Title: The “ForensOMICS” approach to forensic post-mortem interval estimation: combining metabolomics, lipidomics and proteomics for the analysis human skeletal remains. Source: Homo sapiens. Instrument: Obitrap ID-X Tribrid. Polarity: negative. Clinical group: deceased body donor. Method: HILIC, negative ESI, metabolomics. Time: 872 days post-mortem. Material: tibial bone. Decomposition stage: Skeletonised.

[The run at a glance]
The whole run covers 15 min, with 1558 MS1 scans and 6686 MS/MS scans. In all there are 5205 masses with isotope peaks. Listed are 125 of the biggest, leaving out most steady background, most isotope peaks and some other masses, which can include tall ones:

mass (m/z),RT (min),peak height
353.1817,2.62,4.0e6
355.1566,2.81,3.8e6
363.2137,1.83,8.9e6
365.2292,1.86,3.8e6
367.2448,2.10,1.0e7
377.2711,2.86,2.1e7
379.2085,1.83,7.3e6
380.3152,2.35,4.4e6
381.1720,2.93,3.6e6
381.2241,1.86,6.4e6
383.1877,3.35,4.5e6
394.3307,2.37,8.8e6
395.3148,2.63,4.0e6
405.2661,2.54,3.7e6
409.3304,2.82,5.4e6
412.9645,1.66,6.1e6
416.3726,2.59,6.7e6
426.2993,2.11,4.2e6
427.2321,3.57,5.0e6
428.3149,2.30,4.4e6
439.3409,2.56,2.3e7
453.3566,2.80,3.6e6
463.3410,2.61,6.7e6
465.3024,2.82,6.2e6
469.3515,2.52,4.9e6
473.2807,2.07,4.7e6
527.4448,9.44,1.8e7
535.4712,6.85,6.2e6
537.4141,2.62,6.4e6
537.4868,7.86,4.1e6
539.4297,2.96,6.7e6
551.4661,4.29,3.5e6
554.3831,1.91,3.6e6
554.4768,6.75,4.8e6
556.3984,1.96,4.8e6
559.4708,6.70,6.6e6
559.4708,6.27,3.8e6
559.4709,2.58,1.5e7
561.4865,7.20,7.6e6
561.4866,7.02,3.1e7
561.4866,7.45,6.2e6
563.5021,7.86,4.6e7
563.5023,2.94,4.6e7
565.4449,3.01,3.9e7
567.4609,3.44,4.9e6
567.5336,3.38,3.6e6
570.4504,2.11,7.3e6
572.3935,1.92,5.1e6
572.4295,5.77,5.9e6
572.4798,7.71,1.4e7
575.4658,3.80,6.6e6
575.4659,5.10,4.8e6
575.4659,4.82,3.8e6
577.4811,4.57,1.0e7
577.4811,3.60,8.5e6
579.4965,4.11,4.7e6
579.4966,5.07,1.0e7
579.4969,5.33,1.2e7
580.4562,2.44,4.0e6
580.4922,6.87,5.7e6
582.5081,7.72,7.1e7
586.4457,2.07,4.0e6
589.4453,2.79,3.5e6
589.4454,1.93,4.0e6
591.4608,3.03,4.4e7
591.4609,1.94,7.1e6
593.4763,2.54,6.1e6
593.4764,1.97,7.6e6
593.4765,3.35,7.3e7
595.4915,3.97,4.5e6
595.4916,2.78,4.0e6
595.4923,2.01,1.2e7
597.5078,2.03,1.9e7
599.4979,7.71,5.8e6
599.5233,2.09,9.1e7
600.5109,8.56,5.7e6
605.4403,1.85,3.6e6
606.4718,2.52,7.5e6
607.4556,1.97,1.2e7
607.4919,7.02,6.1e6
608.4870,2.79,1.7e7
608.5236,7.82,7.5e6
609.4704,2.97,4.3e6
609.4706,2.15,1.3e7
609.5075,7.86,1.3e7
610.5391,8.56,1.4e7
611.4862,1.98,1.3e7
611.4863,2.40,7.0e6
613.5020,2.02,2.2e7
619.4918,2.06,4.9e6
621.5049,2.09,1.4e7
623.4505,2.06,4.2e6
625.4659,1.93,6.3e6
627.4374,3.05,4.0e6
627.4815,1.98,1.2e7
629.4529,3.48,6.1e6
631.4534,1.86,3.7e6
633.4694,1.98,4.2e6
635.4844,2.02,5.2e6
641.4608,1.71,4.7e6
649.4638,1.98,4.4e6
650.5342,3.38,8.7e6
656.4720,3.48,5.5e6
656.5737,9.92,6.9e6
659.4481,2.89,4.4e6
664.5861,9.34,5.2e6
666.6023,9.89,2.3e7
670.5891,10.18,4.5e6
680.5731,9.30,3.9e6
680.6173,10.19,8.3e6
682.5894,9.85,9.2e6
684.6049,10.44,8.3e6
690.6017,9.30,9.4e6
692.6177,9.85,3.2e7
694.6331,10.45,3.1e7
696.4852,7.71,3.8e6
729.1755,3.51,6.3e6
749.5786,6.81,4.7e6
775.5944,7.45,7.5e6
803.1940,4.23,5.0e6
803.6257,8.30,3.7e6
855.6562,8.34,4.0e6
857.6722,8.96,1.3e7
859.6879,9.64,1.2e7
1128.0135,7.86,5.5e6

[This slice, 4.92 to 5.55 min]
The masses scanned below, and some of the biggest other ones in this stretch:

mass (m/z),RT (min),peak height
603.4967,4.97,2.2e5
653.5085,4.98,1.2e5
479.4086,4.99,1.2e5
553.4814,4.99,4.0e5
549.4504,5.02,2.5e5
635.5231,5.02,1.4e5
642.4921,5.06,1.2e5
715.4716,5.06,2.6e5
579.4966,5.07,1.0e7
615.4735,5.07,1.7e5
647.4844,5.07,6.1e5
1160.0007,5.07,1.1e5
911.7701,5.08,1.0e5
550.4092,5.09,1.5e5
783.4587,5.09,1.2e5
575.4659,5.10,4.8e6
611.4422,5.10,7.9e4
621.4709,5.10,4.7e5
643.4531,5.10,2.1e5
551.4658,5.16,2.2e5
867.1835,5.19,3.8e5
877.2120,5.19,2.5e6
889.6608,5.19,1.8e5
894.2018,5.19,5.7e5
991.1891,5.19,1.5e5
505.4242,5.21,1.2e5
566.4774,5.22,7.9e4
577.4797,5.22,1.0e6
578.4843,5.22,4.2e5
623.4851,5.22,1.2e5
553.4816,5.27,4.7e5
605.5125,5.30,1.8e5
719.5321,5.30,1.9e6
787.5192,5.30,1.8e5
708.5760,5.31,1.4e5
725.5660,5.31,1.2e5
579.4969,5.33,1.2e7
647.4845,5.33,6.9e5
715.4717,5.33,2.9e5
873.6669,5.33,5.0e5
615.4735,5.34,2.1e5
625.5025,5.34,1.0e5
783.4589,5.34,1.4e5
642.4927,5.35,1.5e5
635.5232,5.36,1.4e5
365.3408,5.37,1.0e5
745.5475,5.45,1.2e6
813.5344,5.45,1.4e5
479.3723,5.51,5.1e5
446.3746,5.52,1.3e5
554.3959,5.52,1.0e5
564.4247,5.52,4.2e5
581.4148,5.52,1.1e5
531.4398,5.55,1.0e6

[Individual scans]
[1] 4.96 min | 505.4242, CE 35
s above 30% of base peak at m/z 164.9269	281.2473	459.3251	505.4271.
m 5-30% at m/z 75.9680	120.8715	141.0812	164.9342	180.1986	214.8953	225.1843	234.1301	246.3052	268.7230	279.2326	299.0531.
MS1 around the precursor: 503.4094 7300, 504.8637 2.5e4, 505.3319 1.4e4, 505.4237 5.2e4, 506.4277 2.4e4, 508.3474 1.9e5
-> Best ion formula, uncertain: C32H57O4-. This scan alone may not settle the call. Some main peaks are unassigned, so the spectrum may be mixed.

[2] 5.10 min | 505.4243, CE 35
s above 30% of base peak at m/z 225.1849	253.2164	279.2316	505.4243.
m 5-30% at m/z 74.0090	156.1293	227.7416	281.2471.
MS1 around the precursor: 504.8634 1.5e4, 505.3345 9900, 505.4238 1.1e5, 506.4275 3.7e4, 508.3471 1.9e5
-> C32H57O4-; most likely C32H58O4 as [M-H]-. No structure assigned.
Fragment ions: 225.1849 C14H25O2-; 253.2164 C16H29O2-; 279.2316 C18H31O2-; 281.2471 C18H33O2-; 505.4243 C32H57O4- precursor
Candidates for C32H58O4 [M-H]-, with the chance of each: 8-[(Z)-tetradec-9-enoyl]oxyoctadec-9-enoic acid, CCCCC=CCCCCCCCC(=O)OC(C=CCCCCCCCC)CCCCCCC(=O)O: 13%; 9-[(9Z,12Z)-octadeca-9,12-dienoyl]oxytetradecanoic acid, CCCCCC=CCC=CCCCCCCCC(=O)OC(CCCCC)CCCCCCCC(=O)O: 12%; 8-[(Z)-hexadec-9-enoyl]oxyhexadec-9-enoic acid, CCCCCCC=CCCCCCCCC(=O)OC(C=CCCCCCC)CCCCCCC(=O)O: 11%; 7-[(9Z,12Z)-octadeca-9,12-dienoyl]oxytetradecanoic acid, CCCCCC=CCC=CCCCCCCCC(=O)OC(CCCCCCC)CCCCCC(=O)O: 9%; 5-[(9Z,12Z)-octadeca-9,12-dienoyl]oxytetradecanoic acid, CCCCCC=CCC=CCCCCCCCC(=O)OC(CCCCCCCCC)CCCC(=O)O: 9%; something else: 46%

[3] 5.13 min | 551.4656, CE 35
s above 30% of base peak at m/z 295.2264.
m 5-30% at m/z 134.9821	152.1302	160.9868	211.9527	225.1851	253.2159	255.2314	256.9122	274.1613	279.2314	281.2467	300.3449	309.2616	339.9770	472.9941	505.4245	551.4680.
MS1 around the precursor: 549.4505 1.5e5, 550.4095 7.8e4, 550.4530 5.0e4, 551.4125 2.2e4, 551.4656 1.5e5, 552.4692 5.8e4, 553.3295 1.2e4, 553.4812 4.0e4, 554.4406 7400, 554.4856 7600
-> C34H63O5-; most likely C34H64O5 as [M-H]-. No structure assigned. This scan alone may not settle the call.
Fragment ions: 225.1851 C14H25O2-; 253.2159 C16H29O2-; 255.2314 C16H31O2-; 279.2314 C18H31O2-; 281.2467 C18H33O2-; 295.2264 C18H31O3-; 505.4245 C32H57O4- (C2H6O lost); 551.4680 C34H63O5- precursor

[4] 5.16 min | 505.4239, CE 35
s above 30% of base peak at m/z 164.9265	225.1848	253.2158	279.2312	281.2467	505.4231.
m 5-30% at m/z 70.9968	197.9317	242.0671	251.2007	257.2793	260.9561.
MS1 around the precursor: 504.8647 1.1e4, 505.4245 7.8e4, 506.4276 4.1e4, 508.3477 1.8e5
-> Best ion formula, uncertain: C32H57O4-.
Fragment ions: 225.1848 C14H25O2-; 251.2007 C16H27O2-; 253.2158 C16H29O2-; 279.2312 C18H31O2-; 281.2467 C18H33O2-; 505.4231 C32H57O4- precursor
Candidates for C32H58O4 [M-H]-, with the chance of each: 8-[(Z)-hexadec-9-enoyl]oxyhexadec-9-enoic acid, CCCCCCC=CCCCCCCCC(=O)OC(C=CCCCCCC)CCCCCCC(=O)O: 39%; 8-[(Z)-tetradec-9-enoyl]oxyoctadec-9-enoic acid, CCCCC=CCCCCCCCC(=O)OC(C=CCCCCCCCC)CCCCCCC(=O)O: 9%; 3-[(9Z,12Z)-octadeca-9,12-dienoyl]oxytetradecanoic acid, CCCCCC=CCC=CCCCCCCCC(=O)OC(CCCCCCCCCCC)CC(=O)O: 3%; 7-[(9Z,12Z)-octadeca-9,12-dienoyl]oxytetradecanoic acid, CCCCCC=CCC=CCCCCCCCC(=O)OC(CCCCCCC)CCCCCC(=O)O: 3%; something else: 46%

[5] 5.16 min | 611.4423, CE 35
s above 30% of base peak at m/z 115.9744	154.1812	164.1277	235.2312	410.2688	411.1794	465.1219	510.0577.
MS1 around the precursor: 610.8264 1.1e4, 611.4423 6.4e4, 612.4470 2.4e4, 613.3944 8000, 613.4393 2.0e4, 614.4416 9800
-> Best ion formula, uncertain: C36H64ClO5-. Another ion of the same compound would help confirm this. Some main peaks are unassigned, so the spectrum may be mixed.

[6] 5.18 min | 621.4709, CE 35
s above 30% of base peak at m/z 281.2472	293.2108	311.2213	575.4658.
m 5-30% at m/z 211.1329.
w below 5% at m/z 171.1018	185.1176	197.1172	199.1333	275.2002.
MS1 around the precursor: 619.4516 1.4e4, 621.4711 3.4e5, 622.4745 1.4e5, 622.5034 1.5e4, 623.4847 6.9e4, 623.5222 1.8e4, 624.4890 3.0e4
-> Elutes with scan 5, and the two masses fit one molecule, C36H64O5, as [M+Cl]- there and [M+HCOO]- here. The ion is then C37H65O7-.
Fragment ions: 171.1018 C9H15O3-; 211.1329 C12H19O3-; 281.2472 C18H33O2-; 293.2108 C18H29O3-; 311.2213 C18H31O4-; 575.4658 C36H63O5- (CH2O2 lost)

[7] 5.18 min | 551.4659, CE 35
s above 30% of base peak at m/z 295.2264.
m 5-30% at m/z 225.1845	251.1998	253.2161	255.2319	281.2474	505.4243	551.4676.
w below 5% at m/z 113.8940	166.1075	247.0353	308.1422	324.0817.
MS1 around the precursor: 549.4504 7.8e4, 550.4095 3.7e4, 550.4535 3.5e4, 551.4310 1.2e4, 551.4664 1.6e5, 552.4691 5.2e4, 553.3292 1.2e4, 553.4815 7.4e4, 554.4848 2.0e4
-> Precursor loses C2H6O to 505.4243. Ranked ion formulas (unconfirmed): C34H63O5- 0.84. Top candidate: [M-H]- of C34H64O5. Under C34H63O5-: peaks explained: 505.4243 C32H57O4-, 295.2264 C18H31O3-, 281.2474 C18H33O2-, 255.2319 C16H31O2-, 253.2161 C16H29O2-, 251.1998 C16H27O2-, 225.1845 C14H25O2-.

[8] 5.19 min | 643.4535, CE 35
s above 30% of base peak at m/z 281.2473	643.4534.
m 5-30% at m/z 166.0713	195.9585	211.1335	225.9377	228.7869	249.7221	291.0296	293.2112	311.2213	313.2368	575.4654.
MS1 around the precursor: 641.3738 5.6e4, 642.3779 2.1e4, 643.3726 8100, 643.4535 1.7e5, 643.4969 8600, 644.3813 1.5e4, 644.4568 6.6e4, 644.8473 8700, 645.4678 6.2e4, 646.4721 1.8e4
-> Ranked ion formulas (unconfirmed): C34H63N2O9- 0.23.

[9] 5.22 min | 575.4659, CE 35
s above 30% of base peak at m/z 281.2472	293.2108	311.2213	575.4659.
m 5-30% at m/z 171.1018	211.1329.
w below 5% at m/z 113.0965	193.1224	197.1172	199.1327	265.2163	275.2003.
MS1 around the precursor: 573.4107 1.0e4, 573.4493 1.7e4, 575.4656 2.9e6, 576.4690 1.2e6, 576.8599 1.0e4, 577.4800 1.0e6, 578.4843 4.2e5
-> Elutes with scan 5, and the two masses fit one molecule, C36H64O5, as [M+Cl]- there and [M-H]- here. From this scan alone: Best ion formula, uncertain: C34H64NaO5-. Another ion of the same compound would help confirm this.
Fragment ions: 171.1018 C9H15O3-; 211.1329 C12H19O3-; 575.4659 C34H64NaO5- precursor

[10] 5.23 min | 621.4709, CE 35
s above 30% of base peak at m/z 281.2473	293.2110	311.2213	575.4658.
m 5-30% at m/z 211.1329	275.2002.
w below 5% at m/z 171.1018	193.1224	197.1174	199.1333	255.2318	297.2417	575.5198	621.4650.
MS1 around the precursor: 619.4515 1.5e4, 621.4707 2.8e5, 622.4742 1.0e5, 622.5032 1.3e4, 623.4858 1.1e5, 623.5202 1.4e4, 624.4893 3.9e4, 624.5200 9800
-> Comes out with scan 5, and the two masses fit one molecule, C36H64O5, as [M+Cl]- there and [M+HCOO]- here. Without that clue: Best ion formula, uncertain: C35H66NaO7-. Another ion of the same compound would help confirm this.
Fragment ions: 171.1018 C9H15O3-; 211.1329 C12H19O3-; 575.4658 C34H64NaO5- (CH2O2 lost); 621.4650 C35H66NaO7- precursor

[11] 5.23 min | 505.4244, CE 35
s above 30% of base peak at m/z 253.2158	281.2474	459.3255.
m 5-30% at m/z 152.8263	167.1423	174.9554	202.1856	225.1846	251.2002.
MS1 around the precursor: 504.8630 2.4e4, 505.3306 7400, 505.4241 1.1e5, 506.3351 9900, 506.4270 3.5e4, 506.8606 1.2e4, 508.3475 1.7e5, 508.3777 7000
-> C32H57O4-; most likely C32H58O4 as [M-H]-. No structure assigned. Likely class: Fatty Acyls.
Fragment ions: 167.1423 C11H19O-; 225.1846 C14H25O2-; 251.2002 C16H27O2-; 253.2158 C16H29O2-; 281.2474 C18H33O2-
Candidates for C32H58O4 [M-H]-, with the chance of each: 8-[(Z)-hexadec-9-enoyl]oxyhexadec-9-enoic acid, CCCCCCC=CCCCCCCCC(=O)OC(C=CCCCCCC)CCCCCCC(=O)O: 47%; CCCCC=CCCCCCCCC(=O)OC(CC=CCCCCCCCC(=O)O)CCCCCC: 15%; 8-[(Z)-octadec-9-enoyl]oxytetradec-9-enoic acid, CCCCC=CC(CCCCCCC(=O)O)OC(=O)CCCCCCCC=CCCCCCCCC: 12%; 8-[(Z)-tetradec-9-enoyl]oxyoctadec-9-enoic acid, CCCCC=CCCCCCCCC(=O)OC(C=CCCCCCCCC)CCCCCCC(=O)O: 4%; something else: 22%

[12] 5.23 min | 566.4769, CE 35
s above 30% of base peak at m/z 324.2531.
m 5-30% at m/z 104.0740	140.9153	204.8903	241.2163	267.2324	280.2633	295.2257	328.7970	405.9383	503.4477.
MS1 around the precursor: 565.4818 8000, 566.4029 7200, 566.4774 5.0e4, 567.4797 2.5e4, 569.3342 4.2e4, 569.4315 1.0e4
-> Composition C34H64NO5-; not identified further. Likely class: Carboxylic acids and derivatives.
Fragment ions: 241.2163 C15H29O2-; 267.2324 C17H31O2-; 280.2633 C18H34NO-; 295.2257 C18H31O3-; 324.2531 C19H34NO3-; 503.4477 C33H59O3- (CH5NO2 lost)

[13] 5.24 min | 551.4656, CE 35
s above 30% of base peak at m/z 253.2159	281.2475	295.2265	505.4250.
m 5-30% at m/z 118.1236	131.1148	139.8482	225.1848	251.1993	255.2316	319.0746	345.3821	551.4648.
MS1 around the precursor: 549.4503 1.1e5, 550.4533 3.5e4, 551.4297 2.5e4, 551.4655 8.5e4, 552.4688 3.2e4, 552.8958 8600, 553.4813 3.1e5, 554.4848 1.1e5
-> Precursor loses C2H6O to 505.4250. Ranked ion formulas (unconfirmed): C34H63O5- 0.81. Top candidate: [M-H]- of C34H64O5. Under C34H63O5-: peaks explained: 505.4250 C32H57O4-, 295.2265 C18H31O3-, 281.2475 C18H33O2-, 255.2316 C16H31O2-, 253.2159 C16H29O2-, 251.1993 C16H27O2-, 225.1848 C14H25O2-.

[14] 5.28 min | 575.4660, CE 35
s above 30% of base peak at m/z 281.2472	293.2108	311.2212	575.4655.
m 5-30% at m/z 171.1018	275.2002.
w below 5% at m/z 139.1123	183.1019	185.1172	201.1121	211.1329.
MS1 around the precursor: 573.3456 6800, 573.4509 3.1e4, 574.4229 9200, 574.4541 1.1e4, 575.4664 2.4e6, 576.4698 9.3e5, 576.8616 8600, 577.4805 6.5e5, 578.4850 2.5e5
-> Elutes with scan 5, and together they fit one molecule, C36H64O5, as [M+Cl]- there and [M-H]- here. Without that clue: Composition C34H64NaO5-; not identified further. Another ion of the same compound would help confirm this.
Fragment ions: 171.1018 C9H15O3-; 575.4655 C34H64NaO5- precursor

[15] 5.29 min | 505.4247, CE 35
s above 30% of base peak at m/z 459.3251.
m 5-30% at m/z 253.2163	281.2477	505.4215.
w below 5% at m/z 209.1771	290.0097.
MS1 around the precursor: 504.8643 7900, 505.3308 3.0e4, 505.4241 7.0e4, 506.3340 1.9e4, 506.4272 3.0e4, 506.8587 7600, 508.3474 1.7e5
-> Best ion formula, uncertain: C32H57O4-. This scan alone may not settle the call. Some main peaks are unassigned, so the spectrum may be mixed.

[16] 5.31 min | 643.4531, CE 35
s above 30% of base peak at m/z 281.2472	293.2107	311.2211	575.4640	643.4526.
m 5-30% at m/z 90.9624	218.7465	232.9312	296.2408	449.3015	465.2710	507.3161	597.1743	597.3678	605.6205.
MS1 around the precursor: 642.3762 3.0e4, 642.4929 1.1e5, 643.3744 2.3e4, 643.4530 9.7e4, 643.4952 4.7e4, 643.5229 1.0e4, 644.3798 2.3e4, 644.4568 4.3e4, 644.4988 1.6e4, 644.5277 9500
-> Best ion formula, uncertain: C37H64NaO7-. Another ion of the same compound would help confirm this.

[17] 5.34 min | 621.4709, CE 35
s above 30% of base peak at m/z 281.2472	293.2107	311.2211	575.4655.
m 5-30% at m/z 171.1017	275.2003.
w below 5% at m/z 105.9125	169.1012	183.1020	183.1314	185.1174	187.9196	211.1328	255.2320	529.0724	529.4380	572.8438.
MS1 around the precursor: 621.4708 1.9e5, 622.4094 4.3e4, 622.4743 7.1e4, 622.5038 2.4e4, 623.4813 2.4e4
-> Appears at about the same time as scan 5, and the two masses fit one molecule, C36H64O5, as [M+Cl]- there and [M+HCOO]- here. So this ion is probably C37H65O7-.
Fragment ions: 171.1017 C9H15O3-; 275.2003 C18H27O2-; 281.2472 C18H33O2-; 293.2107 C18H29O3-; 311.2211 C18H31O4-; 575.4655 C36H63O5- (CH2O2 lost)

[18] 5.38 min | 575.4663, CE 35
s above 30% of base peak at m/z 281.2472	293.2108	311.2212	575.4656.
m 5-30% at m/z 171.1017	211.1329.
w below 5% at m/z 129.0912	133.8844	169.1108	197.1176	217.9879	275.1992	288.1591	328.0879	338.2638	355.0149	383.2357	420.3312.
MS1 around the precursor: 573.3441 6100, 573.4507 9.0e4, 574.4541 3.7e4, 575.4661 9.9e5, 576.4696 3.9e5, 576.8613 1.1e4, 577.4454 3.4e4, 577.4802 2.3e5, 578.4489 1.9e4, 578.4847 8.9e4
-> This mass peaks at the same time as that of scan 5, and together they fit one molecule, C36H64O5, as [M+Cl]- there and [M-H]- here. That would make the ion C36H63O5-.
Fragment ions: 171.1017 C9H15O3-; 211.1329 C12H19O3-; 281.2472 C18H33O2-; 293.2108 C18H29O3-; 311.2212 C18H31O4-; 575.4656 C36H63O5- precursor

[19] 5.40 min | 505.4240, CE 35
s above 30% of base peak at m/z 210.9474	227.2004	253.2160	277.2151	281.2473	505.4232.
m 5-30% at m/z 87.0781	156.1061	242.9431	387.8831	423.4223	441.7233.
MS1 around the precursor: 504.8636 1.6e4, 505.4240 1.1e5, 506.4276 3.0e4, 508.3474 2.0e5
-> Best ion formula, uncertain: C32H57O4-. This scan alone may not settle the call.
Fragment ions: 227.2004 C14H27O2-; 253.2160 C16H29O2-; 277.2151 C18H29O2-; 281.2473 C18H33O2-; 423.4223 C28H55O2- (C4H2O2 lost); 505.4232 C32H57O4- precursor
Candidates for C32H58O4 [M-H]-, with the chance of each: 8-tetradecanoyloxyoctadeca-9,12-dienoic acid, CCCCCC=CCC=CC(CCCCCCC(=O)O)OC(=O)CCCCCCCCCCCCC: 19%; 8-[(Z)-octadec-9-enoyl]oxytetradec-9-enoic acid, CCCCC=CC(CCCCCCC(=O)O)OC(=O)CCCCCCCC=CCCCCCCCC: 4%; something else: 77%

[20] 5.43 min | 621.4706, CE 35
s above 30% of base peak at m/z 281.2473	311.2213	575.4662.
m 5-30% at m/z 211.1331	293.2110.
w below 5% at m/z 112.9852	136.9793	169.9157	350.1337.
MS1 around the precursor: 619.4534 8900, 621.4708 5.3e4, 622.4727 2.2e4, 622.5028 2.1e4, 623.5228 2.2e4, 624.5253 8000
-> This mass peaks at the same time as that of scan 5, and together they fit one molecule, C36H64O5, as [M+Cl]- there and [M+HCOO]- here. The ion is then C37H65O7-.
Fragment ions: 211.1331 C12H19O3-; 281.2473 C18H33O2-; 293.2110 C18H29O3-; 311.2213 C18H31O4-; 575.4662 C36H63O5- (CH2O2 lost)

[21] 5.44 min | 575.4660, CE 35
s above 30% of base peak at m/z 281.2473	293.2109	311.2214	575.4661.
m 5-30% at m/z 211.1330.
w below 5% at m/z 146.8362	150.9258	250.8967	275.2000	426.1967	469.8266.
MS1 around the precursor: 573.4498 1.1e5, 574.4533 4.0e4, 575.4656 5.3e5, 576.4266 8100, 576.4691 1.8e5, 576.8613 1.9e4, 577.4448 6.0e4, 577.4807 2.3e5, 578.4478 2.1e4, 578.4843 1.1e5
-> This mass peaks at the same time as that of scan 5, and the two masses fit one molecule, C36H64O5, as [M+Cl]- there and [M-H]- here. That would make the ion C36H63O5-.
Fragment ions: 211.1330 C12H19O3-; 281.2473 C18H33O2-; 293.2109 C18H29O3-; 311.2214 C18H31O4-; 575.4661 C36H63O5- precursor

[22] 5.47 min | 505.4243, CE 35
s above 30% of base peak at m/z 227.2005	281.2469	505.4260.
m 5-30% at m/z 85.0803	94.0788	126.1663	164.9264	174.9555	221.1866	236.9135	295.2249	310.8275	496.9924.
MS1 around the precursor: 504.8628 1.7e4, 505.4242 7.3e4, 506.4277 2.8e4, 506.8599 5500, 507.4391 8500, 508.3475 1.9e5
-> Best ion formula, uncertain: C32H57O4-.
Fragment ions: 227.2005 C14H27O2-; 281.2469 C18H33O2-; 295.2249 C18H31O3-; 505.4260 C32H57O4- precursor
Candidates for C32H58O4 [M-H]-, with the chance of each: 8-tetradecanoyloxyoctadeca-9,12-dienoic acid, CCCCCC=CCC=CC(CCCCCCC(=O)O)OC(=O)CCCCCCCCCCCCC: 30%; 8-[(Z)-octadec-9-enoyl]oxytetradec-9-enoic acid, CCCCC=CC(CCCCCCC(=O)O)OC(=O)CCCCCCCC=CCCCCCCCC: 6%; something else: 64%

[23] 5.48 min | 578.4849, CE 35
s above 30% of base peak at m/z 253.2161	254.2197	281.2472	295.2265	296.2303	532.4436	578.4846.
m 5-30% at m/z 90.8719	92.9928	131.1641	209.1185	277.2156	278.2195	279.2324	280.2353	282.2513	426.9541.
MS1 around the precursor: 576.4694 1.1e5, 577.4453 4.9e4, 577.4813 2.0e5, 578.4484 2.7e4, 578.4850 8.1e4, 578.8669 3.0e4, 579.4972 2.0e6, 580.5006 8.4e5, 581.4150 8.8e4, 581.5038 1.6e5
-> Best ion formula, uncertain: C36H65O5-. What was isolated is the M+1 isotope of that ion.

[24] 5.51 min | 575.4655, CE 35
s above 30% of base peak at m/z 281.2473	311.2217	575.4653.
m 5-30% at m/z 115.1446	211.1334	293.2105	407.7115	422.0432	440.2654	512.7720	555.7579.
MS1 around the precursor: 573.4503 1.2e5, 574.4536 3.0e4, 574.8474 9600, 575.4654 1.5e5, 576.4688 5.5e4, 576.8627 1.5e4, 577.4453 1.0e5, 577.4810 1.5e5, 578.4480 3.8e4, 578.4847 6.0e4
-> This mass peaks at the same time as that of scan 5, and the two masses fit one molecule, C36H64O5, as [M+Cl]- there and [M-H]- here. So this ion is probably C36H63O5-.
Fragment ions: 211.1334 C12H19O3-; 281.2473 C18H33O2-; 293.2105 C18H29O3-; 311.2217 C18H31O4-; 575.4653 C36H63O5- precursor

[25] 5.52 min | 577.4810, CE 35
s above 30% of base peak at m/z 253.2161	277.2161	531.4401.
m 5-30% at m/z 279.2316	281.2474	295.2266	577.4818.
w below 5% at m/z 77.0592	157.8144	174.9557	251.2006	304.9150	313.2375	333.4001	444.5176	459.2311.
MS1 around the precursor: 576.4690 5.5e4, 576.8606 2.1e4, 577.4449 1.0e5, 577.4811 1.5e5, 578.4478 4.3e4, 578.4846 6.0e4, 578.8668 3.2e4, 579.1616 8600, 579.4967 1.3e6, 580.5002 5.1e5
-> C36H65O5-; most likely C36H66O5 as [M-H]-. No structure assigned.
Fragment ions: 253.2161 C16H29O2-; 277.2161 C18H29O2-; 279.2316 C18H31O2-; 281.2474 C18H33O2-; 295.2266 C18H31O3-; 531.4401 C34H59O4- (C2H6O lost); 577.4818 C36H65O5- precursor

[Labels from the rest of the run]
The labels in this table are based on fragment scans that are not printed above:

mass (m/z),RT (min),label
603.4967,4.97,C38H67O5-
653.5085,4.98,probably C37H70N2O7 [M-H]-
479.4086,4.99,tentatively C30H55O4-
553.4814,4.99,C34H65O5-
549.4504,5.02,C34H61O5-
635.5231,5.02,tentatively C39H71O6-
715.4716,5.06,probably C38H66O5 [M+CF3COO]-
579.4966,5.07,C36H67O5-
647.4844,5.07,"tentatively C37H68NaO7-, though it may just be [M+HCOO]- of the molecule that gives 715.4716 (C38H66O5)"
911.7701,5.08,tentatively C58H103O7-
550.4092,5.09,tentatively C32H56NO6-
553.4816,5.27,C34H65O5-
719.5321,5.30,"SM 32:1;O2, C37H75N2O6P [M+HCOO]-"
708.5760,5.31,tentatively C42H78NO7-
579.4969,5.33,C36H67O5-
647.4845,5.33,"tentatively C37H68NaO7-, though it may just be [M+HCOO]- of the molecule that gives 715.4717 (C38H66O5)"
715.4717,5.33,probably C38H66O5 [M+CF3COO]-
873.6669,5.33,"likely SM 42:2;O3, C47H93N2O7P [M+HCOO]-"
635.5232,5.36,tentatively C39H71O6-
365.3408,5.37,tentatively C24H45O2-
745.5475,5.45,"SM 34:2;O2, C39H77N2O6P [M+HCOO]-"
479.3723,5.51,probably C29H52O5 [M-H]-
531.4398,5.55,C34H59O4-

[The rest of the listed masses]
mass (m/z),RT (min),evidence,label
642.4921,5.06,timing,probably [M+NO3]- of the molecule that gives 579.4966 (C36H68O5)
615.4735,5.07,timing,probably [M+Cl]- of the molecule that gives 579.4966 (C36H68O5)
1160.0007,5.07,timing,probably [2M-H]- of the molecule that gives 579.4966 (C36H68O5)
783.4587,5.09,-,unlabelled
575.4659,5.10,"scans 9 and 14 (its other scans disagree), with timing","tentatively C34H64NaO5-, though it may just be [M-H]- of the molecule that gives 621.4709 (tentatively C36H64O5)"
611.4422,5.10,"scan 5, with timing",probably [M+Cl]- of the molecule that gives 621.4709 (tentatively C36H64O5)
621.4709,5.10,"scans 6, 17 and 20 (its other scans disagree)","tentatively C37H65O7-, which with 611.4422 fits [M+HCOO]- of C36H64O5"
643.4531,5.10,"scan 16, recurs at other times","tentatively C37H64NaO7- (perhaps background, or a peak's tail)"
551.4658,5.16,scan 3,probably C34H64O5 [M-H]-
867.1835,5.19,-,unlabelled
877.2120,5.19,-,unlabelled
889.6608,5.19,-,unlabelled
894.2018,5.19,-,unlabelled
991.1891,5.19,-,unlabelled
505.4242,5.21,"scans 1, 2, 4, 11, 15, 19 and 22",probably C32H58O4 [M-H]-
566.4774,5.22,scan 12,C34H64NO5-
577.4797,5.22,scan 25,probably C36H66O5 [M-H]-
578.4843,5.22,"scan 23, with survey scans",probably an isotope peak of 577.4797
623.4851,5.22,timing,probably [M+HCOO]- of the molecule that gives 577.4797 (C36H66O5)
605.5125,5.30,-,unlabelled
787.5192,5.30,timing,probably [M+HCOO+HCOONa]- of the molecule that gives 719.5321 (SM 32:1;O2)
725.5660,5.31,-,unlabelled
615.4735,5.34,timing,probably [M+Cl]- of the molecule that gives 579.4969 (C36H68O5)
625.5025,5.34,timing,probably [M+HCOO]- of the molecule that gives 579.4969 (C36H68O5)
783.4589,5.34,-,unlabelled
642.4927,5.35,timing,probably [M+NO3]- of the molecule that gives 579.4969 (C36H68O5)
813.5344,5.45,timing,probably [M+HCOO+HCOONa]- of the molecule that gives 745.5475 (SM 34:2;O2)
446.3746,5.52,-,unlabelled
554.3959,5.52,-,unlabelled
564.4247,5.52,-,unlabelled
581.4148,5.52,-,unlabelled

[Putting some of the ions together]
- At 5.07 min, 4 masses probably come from one molecule, C36H68O5: 579.4966 [M-H]-, 615.4735 [M+Cl]-, 642.4921 [M+NO3]- and 1160.0007 [2M-H]-.
- At 5.10 min, 2 masses probably come from one molecule, C36H64O5: 621.4709 [M+HCOO]- and 611.4422 [M+Cl]-.
- At 5.22 min, 2 masses probably come from one molecule, C36H66O5: 577.4797 [M-H]- and 623.4851 [M+HCOO]-.
- At 5.30 min, 2 masses probably come from one molecule, SM 32:1;O2 (C37H75N2O6P): 719.5321 [M+HCOO]- and 787.5192 [M+HCOO+HCOONa]-.
- At 5.33 min, 4 masses probably come from one molecule, C36H68O5: 579.4969 [M-H]-, 625.5025 [M+HCOO]-, 615.4735 [M+Cl]- and 642.4927 [M+NO3]-.
- At 5.45 min, 2 masses probably come from one molecule, SM 34:2;O2 (C39H77N2O6P): 745.5475 [M+HCOO]- and 813.5344 [M+HCOO+HCOONa]-.